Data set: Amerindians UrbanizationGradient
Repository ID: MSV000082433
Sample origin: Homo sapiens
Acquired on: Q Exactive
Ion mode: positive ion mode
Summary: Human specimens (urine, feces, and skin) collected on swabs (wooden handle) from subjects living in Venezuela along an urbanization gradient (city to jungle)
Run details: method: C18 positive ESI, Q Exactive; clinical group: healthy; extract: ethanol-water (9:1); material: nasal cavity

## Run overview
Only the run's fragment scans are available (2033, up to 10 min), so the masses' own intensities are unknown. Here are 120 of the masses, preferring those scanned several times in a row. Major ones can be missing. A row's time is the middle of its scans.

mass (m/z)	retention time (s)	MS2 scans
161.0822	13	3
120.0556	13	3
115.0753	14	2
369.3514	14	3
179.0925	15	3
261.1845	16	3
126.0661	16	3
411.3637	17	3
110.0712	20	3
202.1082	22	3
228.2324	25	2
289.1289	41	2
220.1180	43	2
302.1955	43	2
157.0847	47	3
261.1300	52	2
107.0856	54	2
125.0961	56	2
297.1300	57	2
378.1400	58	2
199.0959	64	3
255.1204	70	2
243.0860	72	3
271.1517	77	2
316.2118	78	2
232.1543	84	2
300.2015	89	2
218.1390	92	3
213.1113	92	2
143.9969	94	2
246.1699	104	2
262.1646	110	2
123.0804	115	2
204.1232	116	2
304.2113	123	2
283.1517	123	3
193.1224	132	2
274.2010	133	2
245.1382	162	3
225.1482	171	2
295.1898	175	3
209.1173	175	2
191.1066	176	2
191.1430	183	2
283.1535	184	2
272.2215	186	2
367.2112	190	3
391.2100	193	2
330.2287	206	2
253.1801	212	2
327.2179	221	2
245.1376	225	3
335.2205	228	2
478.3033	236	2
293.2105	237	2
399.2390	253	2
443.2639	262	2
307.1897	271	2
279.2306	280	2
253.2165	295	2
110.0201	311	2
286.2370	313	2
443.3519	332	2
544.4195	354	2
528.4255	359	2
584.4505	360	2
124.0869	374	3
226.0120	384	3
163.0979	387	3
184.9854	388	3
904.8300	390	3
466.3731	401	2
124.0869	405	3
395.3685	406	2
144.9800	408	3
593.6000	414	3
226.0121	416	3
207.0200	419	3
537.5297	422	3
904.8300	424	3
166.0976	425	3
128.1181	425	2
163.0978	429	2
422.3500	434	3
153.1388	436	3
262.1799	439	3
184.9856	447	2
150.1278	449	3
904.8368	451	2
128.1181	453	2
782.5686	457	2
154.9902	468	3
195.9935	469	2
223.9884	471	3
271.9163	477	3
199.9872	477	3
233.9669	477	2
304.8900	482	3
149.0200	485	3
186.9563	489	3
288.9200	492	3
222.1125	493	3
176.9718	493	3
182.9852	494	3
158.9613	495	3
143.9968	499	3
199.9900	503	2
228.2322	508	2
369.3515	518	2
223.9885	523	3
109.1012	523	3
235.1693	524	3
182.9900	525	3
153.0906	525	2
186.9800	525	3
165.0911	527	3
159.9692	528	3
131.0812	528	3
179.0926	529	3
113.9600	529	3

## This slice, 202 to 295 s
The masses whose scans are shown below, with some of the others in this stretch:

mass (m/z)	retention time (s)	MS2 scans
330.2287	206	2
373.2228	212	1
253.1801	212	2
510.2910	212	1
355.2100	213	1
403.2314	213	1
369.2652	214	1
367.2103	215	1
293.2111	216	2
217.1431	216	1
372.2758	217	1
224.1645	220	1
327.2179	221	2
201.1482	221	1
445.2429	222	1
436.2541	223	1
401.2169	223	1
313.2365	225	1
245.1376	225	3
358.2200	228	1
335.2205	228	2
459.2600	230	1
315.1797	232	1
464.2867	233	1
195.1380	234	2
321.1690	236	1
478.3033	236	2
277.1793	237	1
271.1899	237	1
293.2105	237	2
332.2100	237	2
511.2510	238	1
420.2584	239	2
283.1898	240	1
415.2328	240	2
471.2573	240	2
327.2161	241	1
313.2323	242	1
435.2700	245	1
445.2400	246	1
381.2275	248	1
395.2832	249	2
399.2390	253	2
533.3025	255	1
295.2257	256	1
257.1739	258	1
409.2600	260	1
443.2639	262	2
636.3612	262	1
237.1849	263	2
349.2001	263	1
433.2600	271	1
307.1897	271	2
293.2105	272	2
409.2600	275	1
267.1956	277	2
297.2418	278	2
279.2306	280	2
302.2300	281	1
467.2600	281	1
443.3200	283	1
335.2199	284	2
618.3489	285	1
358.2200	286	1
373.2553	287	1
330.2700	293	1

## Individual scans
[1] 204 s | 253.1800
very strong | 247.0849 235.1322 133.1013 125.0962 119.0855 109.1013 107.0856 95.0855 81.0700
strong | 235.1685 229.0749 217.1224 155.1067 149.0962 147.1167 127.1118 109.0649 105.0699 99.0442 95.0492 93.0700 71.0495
C15H25O3+; most likely C15H24O3 as [M+H]+. No structure assigned. (p = 0.78).
Fragment ions:
235.1685 C15H23O2+
155.1067 C9H15O2+
149.0962 C10H13O+
147.1167 C11H15+
127.1118 C8H15O+
119.0855 C9H11+
109.1013 C8H13+
109.0649 C7H9O+
107.0856 C8H11+
105.0699 C8H9+
99.0442 C5H7O2+
95.0855 C7H11+
95.0492 C6H7O+
93.0700 C7H9+
81.0700 C6H9+
71.0495 C4H7O+

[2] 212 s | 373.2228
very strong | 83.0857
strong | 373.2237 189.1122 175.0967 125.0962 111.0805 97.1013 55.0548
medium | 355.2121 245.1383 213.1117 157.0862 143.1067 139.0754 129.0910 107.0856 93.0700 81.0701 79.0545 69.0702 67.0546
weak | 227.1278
Ion formula probably C19H33O7+. (p = 0.88).
Fragment ions:
373.2237 C19H33O7+ (precursor)
355.2121 C19H31O6+
245.1383 C12H21O5+
227.1278 C12H19O4+
213.1117 C11H17O4+
189.1122 C9H17O4+
175.0967 C8H15O4+
157.0862 C8H13O3+
143.1067 C8H15O2+
139.0754 C8H11O2+
129.0910 C7H13O2+
111.0805 C7H11O+
107.0856 C8H11+
97.1013 C7H13+
93.0700 C7H9+
83.0857 C6H11+
81.0701 C6H9+
79.0545 C6H7+
69.0702 C5H9+
67.0546 C5H7+
55.0548 C4H7+

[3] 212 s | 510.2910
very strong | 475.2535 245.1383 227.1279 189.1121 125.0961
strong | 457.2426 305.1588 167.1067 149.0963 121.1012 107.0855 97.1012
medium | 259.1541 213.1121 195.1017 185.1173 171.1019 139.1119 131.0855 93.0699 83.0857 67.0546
C23H44NO11+; most likely C23H40O11 as [M+NH4]+. No structure assigned. (p = 0.99).
Fragment ions:
475.2535 C23H39O10+
457.2426 C23H37O9+
305.1588 C14H25O7+
259.1541 C13H23O5+
245.1383 C12H21O5+
227.1279 C12H19O4+
213.1121 C11H17O4+
195.1017 C11H15O3+
189.1121 C9H17O4+
185.1173 C10H17O3+
171.1019 C9H15O3+
167.1067 C10H15O2+
149.0963 C10H13O+
139.1119 C9H15O+
131.0855 C10H11+
107.0855 C8H11+
97.1012 C7H13+
93.0699 C7H9+
83.0857 C6H11+
67.0546 C5H7+

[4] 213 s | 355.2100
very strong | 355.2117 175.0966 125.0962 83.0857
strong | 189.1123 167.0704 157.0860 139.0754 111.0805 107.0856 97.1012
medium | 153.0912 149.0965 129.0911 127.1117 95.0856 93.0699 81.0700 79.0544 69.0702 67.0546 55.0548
Ion formula probably C19H31O6+. (p = 0.88).
Fragment ions:
355.2117 C19H31O6+ (precursor)
189.1123 C9H17O4+
175.0966 C8H15O4+
167.0704 C9H11O3+
157.0860 C8H13O3+
153.0912 C9H13O2+
149.0965 C10H13O+
139.0754 C8H11O2+
129.0911 C7H13O2+
127.1117 C8H15O+
111.0805 C7H11O+
107.0856 C8H11+
97.1012 C7H13+
95.0856 C7H11+
93.0699 C7H9+
83.0857 C6H11+
81.0700 C6H9+
79.0544 C6H7+
69.0702 C5H9+
67.0546 C5H7+
55.0548 C4H7+

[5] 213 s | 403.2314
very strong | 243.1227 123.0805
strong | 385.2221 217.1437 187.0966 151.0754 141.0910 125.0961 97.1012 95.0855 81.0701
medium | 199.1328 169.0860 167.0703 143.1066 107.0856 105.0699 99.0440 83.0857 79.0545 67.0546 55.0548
C20H35O8+ fits the precursor's mass; [M+H]+ of C20H34O8. Structure not assigned.
Fragment ions:
385.2221 C20H33O7+
243.1227 C12H19O5+
217.1437 C11H21O4+
199.1328 C11H19O3+
187.0966 C9H15O4+
169.0860 C9H13O3+
167.0703 C9H11O3+
151.0754 C9H11O2+
143.1066 C8H15O2+
141.0910 C8H13O2+
107.0856 C8H11+
105.0699 C8H9+
99.0440 C5H7O2+
97.1012 C7H13+
95.0855 C7H11+
83.0857 C6H11+
81.0701 C6H9+
79.0545 C6H7+
67.0546 C5H7+
55.0548 C4H7+

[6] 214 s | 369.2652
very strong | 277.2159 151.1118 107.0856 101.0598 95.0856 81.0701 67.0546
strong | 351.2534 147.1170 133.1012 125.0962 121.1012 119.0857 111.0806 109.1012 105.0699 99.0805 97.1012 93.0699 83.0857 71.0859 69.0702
Ion formula probably C21H37O5+. (p = 0.80).
Fragment ions:
351.2534 C21H35O4+
277.2159 C18H29O2+
151.1118 C10H15O+
147.1170 C11H15+
119.0857 C9H11+
111.0806 C7H11O+
109.1012 C8H13+
107.0856 C8H11+
105.0699 C8H9+
101.0598 C5H9O2+
99.0805 C6H11O+
97.1012 C7H13+
95.0856 C7H11+
93.0699 C7H9+
83.0857 C6H11+
81.0701 C6H9+
71.0859 C5H11+
69.0702 C5H9+
67.0546 C5H7+

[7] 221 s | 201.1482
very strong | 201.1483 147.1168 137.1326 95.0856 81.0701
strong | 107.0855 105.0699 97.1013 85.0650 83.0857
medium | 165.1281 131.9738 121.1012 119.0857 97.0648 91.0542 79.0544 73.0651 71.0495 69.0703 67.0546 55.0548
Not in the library, but it fragments like FA 12:2;O2 offset by -27.9949 = -CO. Likely C11H20O3, observed as [M+H]+. The scaffold is a hypothesis.
Fragment ions:
201.1483 C11H21O3+ (precursor)
165.1281 C11H17O+
147.1168 C11H15+
137.1326 C10H17+
119.0857 C9H11+
107.0855 C8H11+
105.0699 C8H9+
97.0648 C6H9O+
95.0856 C7H11+
91.0542 C7H7+
85.0650 C5H9O+
83.0857 C6H11+
81.0701 C6H9+
79.0544 C6H7+
73.0651 C4H9O+
71.0495 C4H7O+
69.0703 C5H9+
67.0546 C5H7+
55.0548 C4H7+

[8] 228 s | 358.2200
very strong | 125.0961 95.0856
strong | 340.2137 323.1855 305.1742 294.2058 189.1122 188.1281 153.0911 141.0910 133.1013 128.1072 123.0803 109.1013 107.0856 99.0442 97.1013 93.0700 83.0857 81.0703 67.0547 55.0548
The ion is C18H32NO6+. (p = 0.97).
Fragment ions:
340.2137 C18H30NO5+
323.1855 C18H27O5+
305.1742 C18H25O4+
294.2058 C17H28NO3+
189.1122 C9H17O4+
188.1281 C9H18NO3+
153.0911 C9H13O2+
141.0910 C8H13O2+
109.1013 C8H13+
107.0856 C8H11+
99.0442 C5H7O2+
97.1013 C7H13+
95.0856 C7H11+
93.0700 C7H9+
83.0857 C6H11+
81.0703 C6H9+
67.0547 C5H7+
55.0548 C4H7+

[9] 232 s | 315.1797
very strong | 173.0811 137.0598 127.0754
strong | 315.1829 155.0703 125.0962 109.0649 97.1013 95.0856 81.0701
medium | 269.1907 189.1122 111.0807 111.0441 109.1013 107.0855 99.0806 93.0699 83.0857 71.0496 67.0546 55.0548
The ion is C16H27O6+. (p = 0.93).
Fragment ions:
315.1829 C16H27O6+ (precursor)
189.1122 C9H17O4+
173.0811 C8H13O4+
155.0703 C8H11O3+
137.0598 C8H9O2+
127.0754 C7H11O2+
111.0807 C7H11O+
111.0441 C6H7O2+
109.1013 C8H13+
109.0649 C7H9O+
107.0855 C8H11+
99.0806 C6H11O+
97.1013 C7H13+
95.0856 C7H11+
93.0699 C7H9+
83.0857 C6H11+
81.0701 C6H9+
71.0496 C4H7O+
67.0546 C5H7+
55.0548 C4H7+

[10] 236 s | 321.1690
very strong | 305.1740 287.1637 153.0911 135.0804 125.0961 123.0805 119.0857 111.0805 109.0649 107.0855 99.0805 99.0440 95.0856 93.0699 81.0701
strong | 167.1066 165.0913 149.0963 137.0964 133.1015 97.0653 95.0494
Ion formula probably C16H26NaO5+. Another ion of the same compound would help confirm this. (p = 0.79).
Fragment ions:
167.1066 C10H15O2+
165.0913 C10H13O2+
153.0911 C9H13O2+
149.0963 C10H13O+
137.0964 C9H13O+
135.0804 C9H11O+
119.0857 C9H11+
111.0805 C7H11O+
109.0649 C7H9O+
107.0855 C8H11+
99.0805 C6H11O+
99.0440 C5H7O2+
97.0653 C6H9O+
95.0856 C7H11+
95.0494 C6H7O+
93.0699 C7H9+
81.0701 C6H9+

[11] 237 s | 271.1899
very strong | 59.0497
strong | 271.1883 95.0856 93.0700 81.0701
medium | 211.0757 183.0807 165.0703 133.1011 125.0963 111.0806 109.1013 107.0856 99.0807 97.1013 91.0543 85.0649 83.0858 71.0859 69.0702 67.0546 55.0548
C15H27O4+; most likely C15H26O4 as [M+H]+. No structure assigned. (p = 0.90).
Fragment ions:
271.1883 C15H27O4+ (precursor)
111.0806 C7H11O+
109.1013 C8H13+
107.0856 C8H11+
99.0807 C6H11O+
97.1013 C7H13+
95.0856 C7H11+
93.0700 C7H9+
91.0543 C7H7+
85.0649 C5H9O+
83.0858 C6H11+
81.0701 C6H9+
71.0859 C5H11+
69.0702 C5H9+
67.0546 C5H7+
59.0497 C3H7O+
55.0548 C4H7+

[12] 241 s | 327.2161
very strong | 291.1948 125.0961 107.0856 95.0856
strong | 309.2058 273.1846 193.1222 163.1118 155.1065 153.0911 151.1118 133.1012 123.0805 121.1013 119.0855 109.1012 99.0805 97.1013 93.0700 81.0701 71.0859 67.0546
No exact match. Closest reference: FA 18:2;O3 ([M+H-H2O]+ 311.2217), shifted by +15.9949 (+O). That gives C18H31O5+. The formula is firmer than the structure.
Fragment ions:
309.2058 C18H29O4+
291.1948 C18H27O3+
273.1846 C18H25O2+
193.1222 C12H17O2+
163.1118 C11H15O+
153.0911 C9H13O2+
151.1118 C10H15O+
119.0855 C9H11+
109.1012 C8H13+
107.0856 C8H11+
99.0805 C6H11O+
97.1013 C7H13+
95.0856 C7H11+
93.0700 C7H9+
81.0701 C6H9+
67.0546 C5H7+

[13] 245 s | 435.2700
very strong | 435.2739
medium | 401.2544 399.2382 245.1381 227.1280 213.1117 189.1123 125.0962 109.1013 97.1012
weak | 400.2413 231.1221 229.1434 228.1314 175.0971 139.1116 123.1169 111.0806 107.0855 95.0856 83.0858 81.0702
Ion formula probably C23H40NaO6+. Another ion of the same compound would help confirm this. (p = 0.67).
Fragment ions:
435.2739 C23H40NaO6+ (precursor)
245.1381 C12H21O5+
231.1221 C11H19O5+
229.1434 C12H21O4+
227.1280 C12H19O4+
213.1117 C11H17O4+
189.1123 C9H17O4+
175.0971 C8H15O4+
139.1116 C9H15O+
123.1169 C9H15+
111.0806 C7H11O+
109.1013 C8H13+
107.0855 C8H11+
97.1012 C7H13+
95.0856 C7H11+
83.0858 C6H11+
81.0702 C6H9+

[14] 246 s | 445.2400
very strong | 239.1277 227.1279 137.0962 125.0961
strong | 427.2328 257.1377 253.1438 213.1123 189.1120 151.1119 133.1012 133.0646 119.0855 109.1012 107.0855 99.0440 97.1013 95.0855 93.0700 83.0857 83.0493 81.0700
The ion is C22H37O9+. (p = 0.90).
Fragment ions:
427.2328 C22H35O8+
257.1377 C13H21O5+
253.1438 C14H21O4+
239.1277 C13H19O4+
227.1279 C12H19O4+
213.1123 C11H17O4+
189.1120 C9H17O4+
151.1119 C10H15O+
137.0962 C9H13O+
133.0646 C9H9O+
119.0855 C9H11+
109.1012 C8H13+
107.0855 C8H11+
99.0440 C5H7O2+
97.1013 C7H13+
95.0855 C7H11+
93.0700 C7H9+
83.0857 C6H11+
83.0493 C5H7O+
81.0700 C6H9+

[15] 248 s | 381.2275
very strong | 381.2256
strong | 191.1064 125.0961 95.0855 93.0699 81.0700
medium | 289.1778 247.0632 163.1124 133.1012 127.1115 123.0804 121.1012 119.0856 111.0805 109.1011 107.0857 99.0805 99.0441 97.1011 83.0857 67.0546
Ion formula probably C21H33O6+. Another ion of the same compound would help confirm this. (p = 0.69).
Fragment ions:
381.2256 C21H33O6+ (precursor)
191.1064 C12H15O2+
163.1124 C11H15O+
127.1115 C8H15O+
119.0856 C9H11+
111.0805 C7H11O+
109.1011 C8H13+
107.0857 C8H11+
99.0805 C6H11O+
99.0441 C5H7O2+
97.1011 C7H13+
95.0855 C7H11+
93.0699 C7H9+
83.0857 C6H11+
81.0700 C6H9+
67.0546 C5H7+

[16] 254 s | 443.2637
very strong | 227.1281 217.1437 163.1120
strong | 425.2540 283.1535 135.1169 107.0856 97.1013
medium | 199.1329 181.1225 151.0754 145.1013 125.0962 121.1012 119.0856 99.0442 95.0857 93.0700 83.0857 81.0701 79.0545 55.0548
The ion is C23H39O8+. (p = 0.98).
Fragment ions:
425.2540 C23H37O7+
283.1535 C15H23O5+
227.1281 C12H19O4+
217.1437 C11H21O4+
199.1329 C11H19O3+
181.1225 C11H17O2+
163.1120 C11H15O+
151.0754 C9H11O2+
145.1013 C11H13+
135.1169 C10H15+
119.0856 C9H11+
107.0856 C8H11+
99.0442 C5H7O2+
97.1013 C7H13+
95.0857 C7H11+
93.0700 C7H9+
83.0857 C6H11+
81.0701 C6H9+
79.0545 C6H7+
55.0548 C4H7+

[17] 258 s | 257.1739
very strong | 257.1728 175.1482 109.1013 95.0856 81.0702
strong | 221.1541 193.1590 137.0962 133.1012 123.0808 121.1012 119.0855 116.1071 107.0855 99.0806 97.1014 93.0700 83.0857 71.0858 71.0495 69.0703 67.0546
Losses from the precursor: 2 H2O to 221.1541, CH2O2 + H2O to 193.1590. Low-mass fragments fit 137.0962 C9H13O+, 109.1013 C8H13+, 107.0855 C8H11+, 99.0806 C6H11O+, 97.1014 C7H13+, 95.0856 C7H11+, 93.0700 C7H9+, 83.0857 C6H11+, 81.0702 C6H9+, 71.0858 C5H11+, 71.0495 C4H7O+, 69.0703 C5H9+, 67.0546 C5H7+.

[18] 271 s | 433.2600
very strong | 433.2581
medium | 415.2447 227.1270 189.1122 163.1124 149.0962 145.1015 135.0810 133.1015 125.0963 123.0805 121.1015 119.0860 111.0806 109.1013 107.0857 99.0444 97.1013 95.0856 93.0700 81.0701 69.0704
Low-mass fragments fit 163.1124 C11H15O+, 149.0962 C10H13O+, 145.1015 C11H13+, 135.0810 C9H11O+, 119.0860 C9H11+, 111.0806 C7H11O+, 109.1013 C8H13+, 107.0857 C8H11+, 99.0444 C5H7O2+, 97.1013 C7H13+, 95.0856 C7H11+, 93.0700 C7H9+, 81.0701 C6H9+, 69.0704 C5H9+. Tentative formulas, best first: C25H37O6+ 0.22.

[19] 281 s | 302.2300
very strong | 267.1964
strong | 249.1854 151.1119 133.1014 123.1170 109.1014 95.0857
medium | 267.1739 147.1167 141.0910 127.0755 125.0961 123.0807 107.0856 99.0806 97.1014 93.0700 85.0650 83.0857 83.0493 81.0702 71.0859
The ion is C14H33NNaO4+. Another ion of the same compound would help confirm this. (p = 0.97).
Fragment ions:
151.1119 C10H15O+
147.1167 C11H15+
141.0910 C8H13O2+
127.0755 C7H11O2+
123.1170 C9H15+
109.1014 C8H13+
107.0856 C8H11+
99.0806 C6H11O+
97.1014 C7H13+
95.0857 C7H11+
93.0700 C7H9+
85.0650 C5H9O+
83.0857 C6H11+
83.0493 C5H7O+
81.0702 C6H9+
71.0859 C5H11+

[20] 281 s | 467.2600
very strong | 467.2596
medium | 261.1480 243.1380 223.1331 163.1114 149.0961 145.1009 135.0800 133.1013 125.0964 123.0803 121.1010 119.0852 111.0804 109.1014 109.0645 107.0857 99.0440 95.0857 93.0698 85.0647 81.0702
Low-mass fragments fit 149.0961 C10H13O+, 145.1009 C11H13+, 119.0852 C9H11+, 109.1014 C8H13+, 107.0857 C8H11+, 99.0440 C5H7O2+, 95.0857 C7H11+, 93.0698 C7H9+, 81.0702 C6H9+. Tentative formulas, best first: C20H39N2O10+ 0.36.

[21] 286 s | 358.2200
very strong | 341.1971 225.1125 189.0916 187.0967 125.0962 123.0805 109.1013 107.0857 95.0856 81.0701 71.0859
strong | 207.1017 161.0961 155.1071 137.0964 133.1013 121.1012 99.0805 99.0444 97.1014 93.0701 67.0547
Low-mass fragments fit 155.1071 C9H15O2+, 137.0964 C9H13O+, 109.1013 C8H13+, 107.0857 C8H11+, 99.0805 C6H11O+, 99.0444 C5H7O2+, 97.1014 C7H13+, 95.0856 C7H11+, 93.0701 C7H9+, 81.0701 C6H9+, 71.0859 C5H11+, 67.0547 C5H7+.

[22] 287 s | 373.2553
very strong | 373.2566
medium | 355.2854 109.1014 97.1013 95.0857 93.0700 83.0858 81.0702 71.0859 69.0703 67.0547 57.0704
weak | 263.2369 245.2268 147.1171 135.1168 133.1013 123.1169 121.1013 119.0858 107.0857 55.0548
Low-mass fragments fit 147.1171 C11H15+, 135.1168 C10H15+, 123.1169 C9H15+, 119.0858 C9H11+, 109.1014 C8H13+, 107.0857 C8H11+, 97.1013 C7H13+, 95.0857 C7H11+, 93.0700 C7H9+, 83.0858 C6H11+, 81.0702 C6H9+, 71.0859 C5H11+, 69.0703 C5H9+, 67.0547 C5H7+, 57.0704 C4H9+, 55.0548 C4H7+.

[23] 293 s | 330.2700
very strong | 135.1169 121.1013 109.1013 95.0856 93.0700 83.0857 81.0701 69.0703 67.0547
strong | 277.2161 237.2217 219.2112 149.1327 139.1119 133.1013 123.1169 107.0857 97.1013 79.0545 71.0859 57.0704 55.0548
Low-mass fragments fit 123.1169 C9H15+, 109.1013 C8H13+, 107.0857 C8H11+, 97.1013 C7H13+, 95.0856 C7H11+, 93.0700 C7H9+, 83.0857 C6H11+, 81.0701 C6H9+, 79.0545 C6H7+, 71.0859 C5H11+, 69.0703 C5H9+, 67.0547 C5H7+, 57.0704 C4H9+, 55.0548 C4H7+.

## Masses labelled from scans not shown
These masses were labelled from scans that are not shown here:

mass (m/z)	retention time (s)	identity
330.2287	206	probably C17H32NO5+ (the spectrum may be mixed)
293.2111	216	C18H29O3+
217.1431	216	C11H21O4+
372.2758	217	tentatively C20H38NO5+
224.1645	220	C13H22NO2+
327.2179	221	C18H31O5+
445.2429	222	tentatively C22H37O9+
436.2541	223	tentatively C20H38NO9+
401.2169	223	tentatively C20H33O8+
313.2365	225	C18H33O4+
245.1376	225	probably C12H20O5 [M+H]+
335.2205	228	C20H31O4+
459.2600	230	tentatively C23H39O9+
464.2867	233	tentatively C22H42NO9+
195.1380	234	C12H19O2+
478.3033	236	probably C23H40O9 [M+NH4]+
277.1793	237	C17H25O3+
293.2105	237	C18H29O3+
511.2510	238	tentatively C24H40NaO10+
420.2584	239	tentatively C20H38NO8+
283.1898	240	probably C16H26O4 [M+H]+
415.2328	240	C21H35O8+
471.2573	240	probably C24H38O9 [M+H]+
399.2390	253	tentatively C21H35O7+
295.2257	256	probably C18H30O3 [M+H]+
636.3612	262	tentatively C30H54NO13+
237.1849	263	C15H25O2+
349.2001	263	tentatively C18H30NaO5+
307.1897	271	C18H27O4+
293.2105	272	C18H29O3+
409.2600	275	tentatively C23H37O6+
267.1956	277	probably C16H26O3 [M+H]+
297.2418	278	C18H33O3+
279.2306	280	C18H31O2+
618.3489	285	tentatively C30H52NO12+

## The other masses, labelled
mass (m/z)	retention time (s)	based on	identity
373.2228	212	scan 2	tentatively C19H33O7+
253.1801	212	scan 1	probably C15H24O3 [M+H]+
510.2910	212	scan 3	probably C23H40O11 [M+NH4]+
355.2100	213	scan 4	tentatively C19H31O6+
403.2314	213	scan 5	probably C20H34O8 [M+H]+
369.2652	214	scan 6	tentatively C21H37O5+
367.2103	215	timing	probably [M+H-2H2O]+ of the molecule that gives 403.2314 (C20H34O8)
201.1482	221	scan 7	probably C11H20O3 [M+H]+
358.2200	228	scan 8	C18H32NO6+
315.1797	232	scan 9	C16H27O6+
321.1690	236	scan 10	tentatively C16H26NaO5+
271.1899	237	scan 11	probably C15H26O4 [M+H]+
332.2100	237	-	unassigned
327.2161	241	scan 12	C18H31O5+
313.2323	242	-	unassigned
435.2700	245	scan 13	tentatively C23H40NaO6+
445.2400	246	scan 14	C22H37O9+
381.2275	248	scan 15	tentatively C21H33O6+
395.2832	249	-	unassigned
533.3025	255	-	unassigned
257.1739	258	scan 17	unassigned
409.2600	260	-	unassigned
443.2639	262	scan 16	C23H39O8+
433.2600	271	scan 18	unassigned
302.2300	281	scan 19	probably C14H33NNaO4+
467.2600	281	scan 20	unassigned
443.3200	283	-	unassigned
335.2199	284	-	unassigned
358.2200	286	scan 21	unassigned
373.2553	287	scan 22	unassigned
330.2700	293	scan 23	unassigned

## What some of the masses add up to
- At 213 s, 2 masses probably come from one molecule, C20H34O8: 403.2314 [M+H]+ and 367.2103 [M+H-2H2O]+.